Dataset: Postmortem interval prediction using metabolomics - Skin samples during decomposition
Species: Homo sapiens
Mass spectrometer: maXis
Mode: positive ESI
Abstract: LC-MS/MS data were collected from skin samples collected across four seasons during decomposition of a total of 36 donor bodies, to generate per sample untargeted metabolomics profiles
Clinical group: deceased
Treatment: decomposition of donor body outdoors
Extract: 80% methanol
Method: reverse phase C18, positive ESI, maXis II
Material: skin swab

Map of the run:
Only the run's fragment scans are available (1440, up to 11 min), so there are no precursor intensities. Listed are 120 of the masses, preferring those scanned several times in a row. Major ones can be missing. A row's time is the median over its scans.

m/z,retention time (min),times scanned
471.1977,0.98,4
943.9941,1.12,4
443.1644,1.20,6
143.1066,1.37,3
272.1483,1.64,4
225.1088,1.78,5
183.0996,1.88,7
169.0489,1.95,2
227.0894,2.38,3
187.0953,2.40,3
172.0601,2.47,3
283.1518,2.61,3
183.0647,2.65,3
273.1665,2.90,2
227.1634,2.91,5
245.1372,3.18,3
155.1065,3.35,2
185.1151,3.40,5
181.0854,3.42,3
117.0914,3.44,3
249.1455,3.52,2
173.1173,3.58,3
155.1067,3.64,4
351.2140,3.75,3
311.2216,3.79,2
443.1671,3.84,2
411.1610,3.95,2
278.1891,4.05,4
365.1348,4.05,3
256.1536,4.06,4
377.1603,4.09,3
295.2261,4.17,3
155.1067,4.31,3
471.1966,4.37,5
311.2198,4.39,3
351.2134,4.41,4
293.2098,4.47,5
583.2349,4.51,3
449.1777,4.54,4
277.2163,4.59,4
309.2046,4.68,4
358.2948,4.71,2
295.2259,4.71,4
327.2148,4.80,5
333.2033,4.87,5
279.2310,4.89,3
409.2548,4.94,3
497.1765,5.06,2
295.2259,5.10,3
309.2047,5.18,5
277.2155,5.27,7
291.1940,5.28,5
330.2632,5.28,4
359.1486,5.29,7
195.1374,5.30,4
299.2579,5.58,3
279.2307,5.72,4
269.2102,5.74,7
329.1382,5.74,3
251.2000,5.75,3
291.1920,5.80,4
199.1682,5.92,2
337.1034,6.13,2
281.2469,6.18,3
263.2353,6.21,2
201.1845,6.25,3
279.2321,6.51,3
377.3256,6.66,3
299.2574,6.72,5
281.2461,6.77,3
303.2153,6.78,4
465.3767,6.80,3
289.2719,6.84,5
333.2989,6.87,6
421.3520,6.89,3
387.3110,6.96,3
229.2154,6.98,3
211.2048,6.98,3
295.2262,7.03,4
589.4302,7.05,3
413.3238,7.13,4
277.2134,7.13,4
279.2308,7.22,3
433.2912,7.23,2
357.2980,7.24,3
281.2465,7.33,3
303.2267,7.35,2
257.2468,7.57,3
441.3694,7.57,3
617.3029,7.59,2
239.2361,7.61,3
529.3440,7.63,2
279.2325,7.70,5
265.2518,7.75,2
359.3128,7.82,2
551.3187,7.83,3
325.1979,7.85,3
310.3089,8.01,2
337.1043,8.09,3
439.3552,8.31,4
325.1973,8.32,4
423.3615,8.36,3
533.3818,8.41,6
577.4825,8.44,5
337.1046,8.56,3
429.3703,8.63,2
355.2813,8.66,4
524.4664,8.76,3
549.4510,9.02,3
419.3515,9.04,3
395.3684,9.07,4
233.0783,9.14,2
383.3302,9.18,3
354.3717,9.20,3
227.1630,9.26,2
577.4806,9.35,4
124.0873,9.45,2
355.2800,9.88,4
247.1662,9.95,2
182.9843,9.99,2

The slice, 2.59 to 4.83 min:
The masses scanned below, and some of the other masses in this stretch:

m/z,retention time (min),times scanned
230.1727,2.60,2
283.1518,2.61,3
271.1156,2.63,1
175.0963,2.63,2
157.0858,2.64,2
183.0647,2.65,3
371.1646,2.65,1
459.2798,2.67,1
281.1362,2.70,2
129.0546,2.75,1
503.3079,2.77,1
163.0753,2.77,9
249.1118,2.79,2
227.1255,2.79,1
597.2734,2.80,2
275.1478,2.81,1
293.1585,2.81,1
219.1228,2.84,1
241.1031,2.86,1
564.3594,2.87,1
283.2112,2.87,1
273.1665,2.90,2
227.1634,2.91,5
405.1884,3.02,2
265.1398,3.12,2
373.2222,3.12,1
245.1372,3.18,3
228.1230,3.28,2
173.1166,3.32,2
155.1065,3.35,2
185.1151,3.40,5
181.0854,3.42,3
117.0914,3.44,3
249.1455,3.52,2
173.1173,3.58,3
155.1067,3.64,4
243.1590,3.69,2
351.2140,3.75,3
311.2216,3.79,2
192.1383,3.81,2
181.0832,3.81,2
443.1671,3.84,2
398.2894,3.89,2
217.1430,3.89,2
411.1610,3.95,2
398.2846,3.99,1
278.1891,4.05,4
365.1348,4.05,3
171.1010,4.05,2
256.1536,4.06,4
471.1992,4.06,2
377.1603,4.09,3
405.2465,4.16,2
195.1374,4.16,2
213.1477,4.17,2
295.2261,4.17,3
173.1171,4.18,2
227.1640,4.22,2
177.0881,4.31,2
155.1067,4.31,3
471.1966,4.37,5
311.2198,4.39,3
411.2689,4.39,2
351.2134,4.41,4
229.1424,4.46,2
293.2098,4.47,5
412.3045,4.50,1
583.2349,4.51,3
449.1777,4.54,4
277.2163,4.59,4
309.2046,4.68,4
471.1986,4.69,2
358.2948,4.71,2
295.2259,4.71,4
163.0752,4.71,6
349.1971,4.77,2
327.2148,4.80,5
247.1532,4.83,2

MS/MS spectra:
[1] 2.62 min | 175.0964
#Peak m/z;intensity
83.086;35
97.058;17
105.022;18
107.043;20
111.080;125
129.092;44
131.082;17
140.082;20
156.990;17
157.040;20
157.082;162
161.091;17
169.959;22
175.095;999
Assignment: The ion is C8H15O4+. A better scan would help confirm this.

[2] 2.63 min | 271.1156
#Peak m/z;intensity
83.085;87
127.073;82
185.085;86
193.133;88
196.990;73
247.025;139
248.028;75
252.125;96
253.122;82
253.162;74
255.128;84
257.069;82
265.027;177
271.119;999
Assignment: By mass alone: 83.085 C6H11+. No formula scored well. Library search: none.

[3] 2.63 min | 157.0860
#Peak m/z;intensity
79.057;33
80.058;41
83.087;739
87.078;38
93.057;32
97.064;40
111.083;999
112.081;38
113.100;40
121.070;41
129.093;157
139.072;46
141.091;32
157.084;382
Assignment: The ion is C8H13O3+. A better scan would help confirm this.

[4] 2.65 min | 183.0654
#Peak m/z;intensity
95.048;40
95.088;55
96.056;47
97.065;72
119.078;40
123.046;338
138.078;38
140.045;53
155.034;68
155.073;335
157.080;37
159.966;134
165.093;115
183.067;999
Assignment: The ion is C9H11O4+. A better scan would help confirm this.

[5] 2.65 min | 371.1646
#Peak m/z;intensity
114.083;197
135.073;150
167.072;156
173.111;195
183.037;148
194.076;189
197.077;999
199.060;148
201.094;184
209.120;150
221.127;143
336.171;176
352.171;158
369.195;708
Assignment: Ion formula probably C16H28NaO8+. This ion alone may not settle the call. Much of the strong signal is not assigned to this ion.

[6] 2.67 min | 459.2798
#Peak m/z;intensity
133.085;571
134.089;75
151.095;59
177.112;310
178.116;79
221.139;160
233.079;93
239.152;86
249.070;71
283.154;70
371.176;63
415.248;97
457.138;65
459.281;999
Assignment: [M+H]+ of C20H42O11, probably decaethylene glycol, OCCOCCOCCOCCOCCOCCOCCOCCOCCOCCO. Estimated probability 0.83. Likely class: Organooxygen compounds.
Peak formulas, by exact mass: 133.085 C6H13O3+ (*CCOCCOCCO); 151.095 C6H15O4+ (*OCCOCCOCCO); 177.112 C8H17O4+ (*CCOCCOCCOCCO); 221.139 C10H21O5+ (*CCOCCOCCOCCOCCO); 233.079 C13H13O4+; 459.281 C20H43O11+ (precursor)
Structure candidates for C20H42O11 [M+H]+, most likely first: decaethylene glycol, OCCOCCOCCOCCOCCOCCOCCOCCOCCOCCO (83%); CCOC(O)COCCOCCOCCOCCOCCOCCOCCOCCO (3%); other (14%)

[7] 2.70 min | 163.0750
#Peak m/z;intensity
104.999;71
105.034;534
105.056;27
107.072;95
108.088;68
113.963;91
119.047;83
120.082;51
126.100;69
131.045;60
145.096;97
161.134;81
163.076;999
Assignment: The ion is C10H11O2+. A better scan would help confirm this.

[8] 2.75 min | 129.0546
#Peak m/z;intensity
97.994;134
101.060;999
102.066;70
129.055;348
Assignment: Likely formula C6H8O3 ([M+H]+, ion C6H9O3+). Estimated probability 0.77.
Peak formulas, by exact mass: 101.060 C5H9O2+; 129.055 C6H9O3+ (precursor)
Structure candidates for C6H8O3 [M+H]+, most likely first: Furaneol, CC1=C(O)C(=O)C(C)O1 (15%); 5-hydroxy-3,4-dimethyl-3H-furan-2-one, CC1=C(O)OC(=O)C1C (4%); other (81%)

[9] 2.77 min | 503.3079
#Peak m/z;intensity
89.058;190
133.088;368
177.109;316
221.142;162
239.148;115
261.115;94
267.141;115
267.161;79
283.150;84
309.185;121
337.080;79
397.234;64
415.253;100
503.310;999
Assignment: Ion formula probably C22H47O12+.

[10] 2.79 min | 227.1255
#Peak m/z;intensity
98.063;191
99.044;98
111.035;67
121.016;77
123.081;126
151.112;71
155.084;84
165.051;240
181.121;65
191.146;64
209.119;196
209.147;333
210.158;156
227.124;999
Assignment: Mass differences fit CH2O2 to 181.121. No formula scored well. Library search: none.

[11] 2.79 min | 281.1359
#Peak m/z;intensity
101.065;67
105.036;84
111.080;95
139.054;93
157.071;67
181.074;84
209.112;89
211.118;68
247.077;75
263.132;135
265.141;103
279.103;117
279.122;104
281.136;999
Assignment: No formula scored well. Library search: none.

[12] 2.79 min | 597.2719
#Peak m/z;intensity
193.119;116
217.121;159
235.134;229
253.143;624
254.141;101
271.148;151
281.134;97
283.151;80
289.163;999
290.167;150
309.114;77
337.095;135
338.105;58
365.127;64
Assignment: Likely formula C26H44O15 ([M+H]+, ion C26H45O15+). Estimated probability 0.89.
Peak formulas, by exact mass: 217.121 C14H17O2+; 235.134 C14H19O3+; 253.143 C14H21O4+; 271.148 C21H19+; 281.134 C22H17+; 289.163 C14H25O6+; 309.114 C19H17O4+; 337.095 C9H21O13+; 365.127 C11H25O13+

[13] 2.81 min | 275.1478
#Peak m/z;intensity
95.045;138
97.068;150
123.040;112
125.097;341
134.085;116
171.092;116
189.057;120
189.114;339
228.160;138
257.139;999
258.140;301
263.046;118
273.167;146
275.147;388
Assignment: Ion formula probably C13H23O6+. The call may need more than this one scan.

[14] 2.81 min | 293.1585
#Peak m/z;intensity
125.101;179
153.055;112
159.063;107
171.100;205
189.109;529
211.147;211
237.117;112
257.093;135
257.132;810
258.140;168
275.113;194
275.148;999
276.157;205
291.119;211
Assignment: Mass differences fit H2O to 275.148. No formula scored well. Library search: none.

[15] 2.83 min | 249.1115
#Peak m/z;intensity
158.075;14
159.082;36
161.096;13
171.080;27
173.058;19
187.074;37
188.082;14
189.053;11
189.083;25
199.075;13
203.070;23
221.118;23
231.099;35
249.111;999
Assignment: Ion formula probably C14H17O4+.

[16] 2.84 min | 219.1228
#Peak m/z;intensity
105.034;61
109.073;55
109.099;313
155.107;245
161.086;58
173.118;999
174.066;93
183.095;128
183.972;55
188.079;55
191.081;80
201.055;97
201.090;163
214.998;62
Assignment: Ion formula probably C10H19O5+. Estimated probability 0.60.
Peak formulas, by exact mass: 105.034 C7H5O+; 155.107 C9H15O2+; 173.118 C9H17O3+

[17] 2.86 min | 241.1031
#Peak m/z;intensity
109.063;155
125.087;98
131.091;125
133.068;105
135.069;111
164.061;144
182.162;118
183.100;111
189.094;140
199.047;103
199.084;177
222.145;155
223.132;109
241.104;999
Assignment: Mass differences fit C5H8O4 to 109.063. No formula scored well. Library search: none.

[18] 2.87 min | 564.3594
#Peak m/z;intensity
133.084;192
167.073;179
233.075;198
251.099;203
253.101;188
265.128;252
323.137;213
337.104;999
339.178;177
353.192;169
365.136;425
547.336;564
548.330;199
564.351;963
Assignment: Mass differences fit NH3 to 547.336. Tentative formulas, best first: C30H50N3O7+, score 0.14; C28H51N3NaO7+, score 0.09. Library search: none.

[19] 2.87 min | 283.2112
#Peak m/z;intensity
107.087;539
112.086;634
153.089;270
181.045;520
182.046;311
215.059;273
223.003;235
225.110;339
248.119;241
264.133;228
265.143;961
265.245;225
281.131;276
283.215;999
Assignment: By mass alone: 107.087 C8H11+. No formula scored well. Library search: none.

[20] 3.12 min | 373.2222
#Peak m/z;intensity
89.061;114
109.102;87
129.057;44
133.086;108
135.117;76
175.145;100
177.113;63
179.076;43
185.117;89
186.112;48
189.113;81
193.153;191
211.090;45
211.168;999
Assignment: Likely formula C19H32O7 ([M+H]+, ion C19H33O7+). Estimated probability 0.91.
Peak formulas, by exact mass: 89.061 C4H9O2+; 109.102 C8H13+; 133.086 C6H13O3+; 135.117 C10H15+; 177.113 C8H17O4+; 185.117 C10H17O3+; 189.113 C9H17O4+; 211.168 C13H23O2+

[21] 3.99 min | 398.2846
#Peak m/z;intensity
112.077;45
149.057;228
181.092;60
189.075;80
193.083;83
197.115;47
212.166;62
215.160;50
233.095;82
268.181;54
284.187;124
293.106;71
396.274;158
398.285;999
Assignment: By mass alone: 112.077 C6H10NO+. No formula scored well. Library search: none.

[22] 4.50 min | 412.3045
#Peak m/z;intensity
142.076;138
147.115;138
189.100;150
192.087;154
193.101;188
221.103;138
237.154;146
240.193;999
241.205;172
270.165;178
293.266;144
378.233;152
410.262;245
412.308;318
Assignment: No formula scored well. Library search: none.

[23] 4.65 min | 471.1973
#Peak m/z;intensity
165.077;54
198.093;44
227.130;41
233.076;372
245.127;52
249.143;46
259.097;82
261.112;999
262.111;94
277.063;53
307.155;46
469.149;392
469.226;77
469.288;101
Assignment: Likely formula C24H32O8 ([M+Na]+, ion C24H32NaO8+). A better scan would help confirm this. Estimated probability 0.72.
Peak formulas, by exact mass: 165.077 C6H13O5+; 227.130 C12H19O4+; 233.076 C11H14NaO4+

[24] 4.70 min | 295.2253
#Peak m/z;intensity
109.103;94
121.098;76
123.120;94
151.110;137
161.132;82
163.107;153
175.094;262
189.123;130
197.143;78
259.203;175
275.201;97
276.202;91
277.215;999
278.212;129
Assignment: The ion is C18H31O3+. Estimated probability 0.99.
Peak formulas, by exact mass: 109.103 C8H13+; 161.132 C12H17+; 277.215 C18H29O2+

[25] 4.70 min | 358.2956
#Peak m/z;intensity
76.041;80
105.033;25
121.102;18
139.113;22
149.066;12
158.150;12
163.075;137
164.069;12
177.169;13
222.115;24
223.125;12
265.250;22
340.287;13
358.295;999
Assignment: Ion formula probably C20H40NO4+. Estimated probability 0.58.
Peak formulas, by exact mass: 105.033 C7H5O+; 121.102 C9H13+; 139.113 C9H15O+; 163.075 C10H11O2+; 265.250 C18H33O+; 340.287 C20H38NO3+; 358.295 C20H40NO4+ (precursor)

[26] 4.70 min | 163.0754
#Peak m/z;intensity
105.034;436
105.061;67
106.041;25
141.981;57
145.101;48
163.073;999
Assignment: Likely formula C10H10O2 ([M+H]+, ion C10H11O2+). Estimated probability 0.85.
Peak formulas, by exact mass: 105.034 C7H5O+
Structure candidates for C10H10O2 [M+H]+, most likely first: Allyl benzoate, C=CCOC(=O)c1ccccc1 (35%); Benzoylacetone, CC(=O)CC(=O)c1ccccc1 (11%); 1-(7-methoxycyclohepta-1,3,4,6-tetraen-1-yl)ethanone, COC1=CC=C=CC=C1C(C)=O (10%); other (44%)

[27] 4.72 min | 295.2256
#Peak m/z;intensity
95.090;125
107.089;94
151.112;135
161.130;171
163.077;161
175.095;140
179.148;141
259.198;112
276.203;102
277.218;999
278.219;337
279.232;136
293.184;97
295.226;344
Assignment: The ion is C18H31O3+.

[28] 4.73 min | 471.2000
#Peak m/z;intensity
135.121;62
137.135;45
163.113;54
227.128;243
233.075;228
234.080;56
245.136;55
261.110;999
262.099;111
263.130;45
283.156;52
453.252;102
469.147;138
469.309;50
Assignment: Ion formula probably C26H31O8+. Estimated probability 0.60.
Peak formulas, by exact mass: 163.113 C11H15O+; 227.128 C12H19O4+; 261.110 C15H17O4+; 263.130 C15H19O4+; 283.156 C15H23O5+
Structure candidates for C26H30O8 [M+H]+, most likely first: Drummondin A, CCC(=O)C1=C(O)C(Cc2c(O)c3c(c(C(=O)CC)c2O)OC(C)(C)C=C3)=C(O)C(C)(C)C1=O (29%); CCC(=O)c1c(O)c(CC2C(=O)C(C(=O)CC)C(=O)C(C)(C)C2=O)c(O)c2c1OC(C)(C)C=C2 (3%); other (68%)

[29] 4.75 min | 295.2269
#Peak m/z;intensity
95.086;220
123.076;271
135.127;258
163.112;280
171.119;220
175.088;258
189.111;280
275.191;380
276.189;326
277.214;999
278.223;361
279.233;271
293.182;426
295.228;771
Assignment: Ion formula probably C18H31O3+.

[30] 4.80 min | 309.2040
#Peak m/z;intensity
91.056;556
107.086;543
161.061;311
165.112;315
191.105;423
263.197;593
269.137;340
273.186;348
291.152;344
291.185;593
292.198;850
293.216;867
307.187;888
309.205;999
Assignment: Ion formula probably C18H29O4+. A better scan would help confirm this.

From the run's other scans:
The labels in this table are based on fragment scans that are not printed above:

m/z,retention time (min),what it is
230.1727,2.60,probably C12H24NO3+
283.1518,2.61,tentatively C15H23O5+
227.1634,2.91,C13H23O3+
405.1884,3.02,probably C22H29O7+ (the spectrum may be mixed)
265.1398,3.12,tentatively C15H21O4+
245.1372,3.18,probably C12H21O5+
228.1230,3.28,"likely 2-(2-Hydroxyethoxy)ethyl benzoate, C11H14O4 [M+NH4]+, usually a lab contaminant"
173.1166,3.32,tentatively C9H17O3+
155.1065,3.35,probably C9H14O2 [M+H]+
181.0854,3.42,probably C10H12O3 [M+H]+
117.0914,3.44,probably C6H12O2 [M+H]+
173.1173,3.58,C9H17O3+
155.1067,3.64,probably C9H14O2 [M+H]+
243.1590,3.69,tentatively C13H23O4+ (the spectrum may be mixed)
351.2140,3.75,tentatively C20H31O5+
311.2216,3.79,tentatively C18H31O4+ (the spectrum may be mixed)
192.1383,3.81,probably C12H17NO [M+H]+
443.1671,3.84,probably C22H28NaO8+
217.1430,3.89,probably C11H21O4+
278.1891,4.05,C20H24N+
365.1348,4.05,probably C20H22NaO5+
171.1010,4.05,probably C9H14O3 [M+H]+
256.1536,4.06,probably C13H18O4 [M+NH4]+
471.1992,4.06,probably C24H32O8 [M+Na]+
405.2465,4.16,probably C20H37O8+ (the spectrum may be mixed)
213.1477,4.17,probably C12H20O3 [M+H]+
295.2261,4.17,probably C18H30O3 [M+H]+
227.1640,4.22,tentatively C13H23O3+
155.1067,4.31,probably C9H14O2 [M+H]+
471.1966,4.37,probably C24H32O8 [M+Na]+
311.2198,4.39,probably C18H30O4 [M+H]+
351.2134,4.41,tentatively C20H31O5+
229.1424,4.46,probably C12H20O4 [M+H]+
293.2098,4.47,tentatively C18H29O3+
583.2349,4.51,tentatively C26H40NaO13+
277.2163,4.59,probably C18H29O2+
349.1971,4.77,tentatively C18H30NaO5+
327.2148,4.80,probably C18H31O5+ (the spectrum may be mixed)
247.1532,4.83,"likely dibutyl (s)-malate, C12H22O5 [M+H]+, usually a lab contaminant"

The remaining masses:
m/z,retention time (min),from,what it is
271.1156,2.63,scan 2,unassigned
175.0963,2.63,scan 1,probably C8H15O4+
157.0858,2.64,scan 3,probably C8H13O3+
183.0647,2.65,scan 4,probably C9H11O4+
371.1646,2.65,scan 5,tentatively C16H28NaO8+ (the spectrum may be mixed)
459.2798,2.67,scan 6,"likely decaethylene glycol, C20H42O11 [M+H]+, usually a lab contaminant"
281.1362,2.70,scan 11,unassigned
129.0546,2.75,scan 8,probably C6H8O3 [M+H]+
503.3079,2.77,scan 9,tentatively C22H47O12+
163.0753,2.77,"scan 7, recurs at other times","probably C10H11O2+ (perhaps background, or a peak's tail)"
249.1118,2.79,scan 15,tentatively C14H17O4+
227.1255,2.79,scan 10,unassigned
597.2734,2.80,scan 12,probably C26H44O15 [M+H]+
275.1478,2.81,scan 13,tentatively C13H23O6+
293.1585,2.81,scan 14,unassigned
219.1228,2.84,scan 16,tentatively C10H19O5+
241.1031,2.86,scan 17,unassigned
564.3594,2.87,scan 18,unassigned
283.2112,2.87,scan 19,unassigned
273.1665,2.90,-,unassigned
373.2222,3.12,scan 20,probably C19H32O7 [M+H]+
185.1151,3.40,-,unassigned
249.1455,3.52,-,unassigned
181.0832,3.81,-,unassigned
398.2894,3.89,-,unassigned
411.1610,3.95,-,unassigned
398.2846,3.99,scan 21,unassigned
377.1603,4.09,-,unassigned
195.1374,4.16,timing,probably [M+H-H2O]+ of the molecule that gives 213.1477 (C12H20O3)
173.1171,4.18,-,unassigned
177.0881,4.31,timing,probably [M+Na]+ of the molecule that gives 155.1067 (C9H14O2)
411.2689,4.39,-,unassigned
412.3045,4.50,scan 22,unassigned
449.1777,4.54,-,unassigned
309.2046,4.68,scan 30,tentatively C18H29O4+
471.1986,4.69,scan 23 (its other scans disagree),probably C24H32O8 [M+Na]+
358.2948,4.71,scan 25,tentatively C20H40NO4+
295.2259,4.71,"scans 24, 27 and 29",C18H31O3+
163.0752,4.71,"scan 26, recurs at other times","probably C10H10O2 [M+H]+ (perhaps background, or a peak's tail)"

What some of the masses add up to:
- At 4.17 min, 2 masses probably come from one molecule, C12H20O3: 213.1477 [M+H]+ and 195.1374 [M+H-H2O]+.
- At 4.31 min, 2 masses probably come from one molecule, C9H14O2: 155.1067 [M+H]+ and 177.0881 [M+Na]+.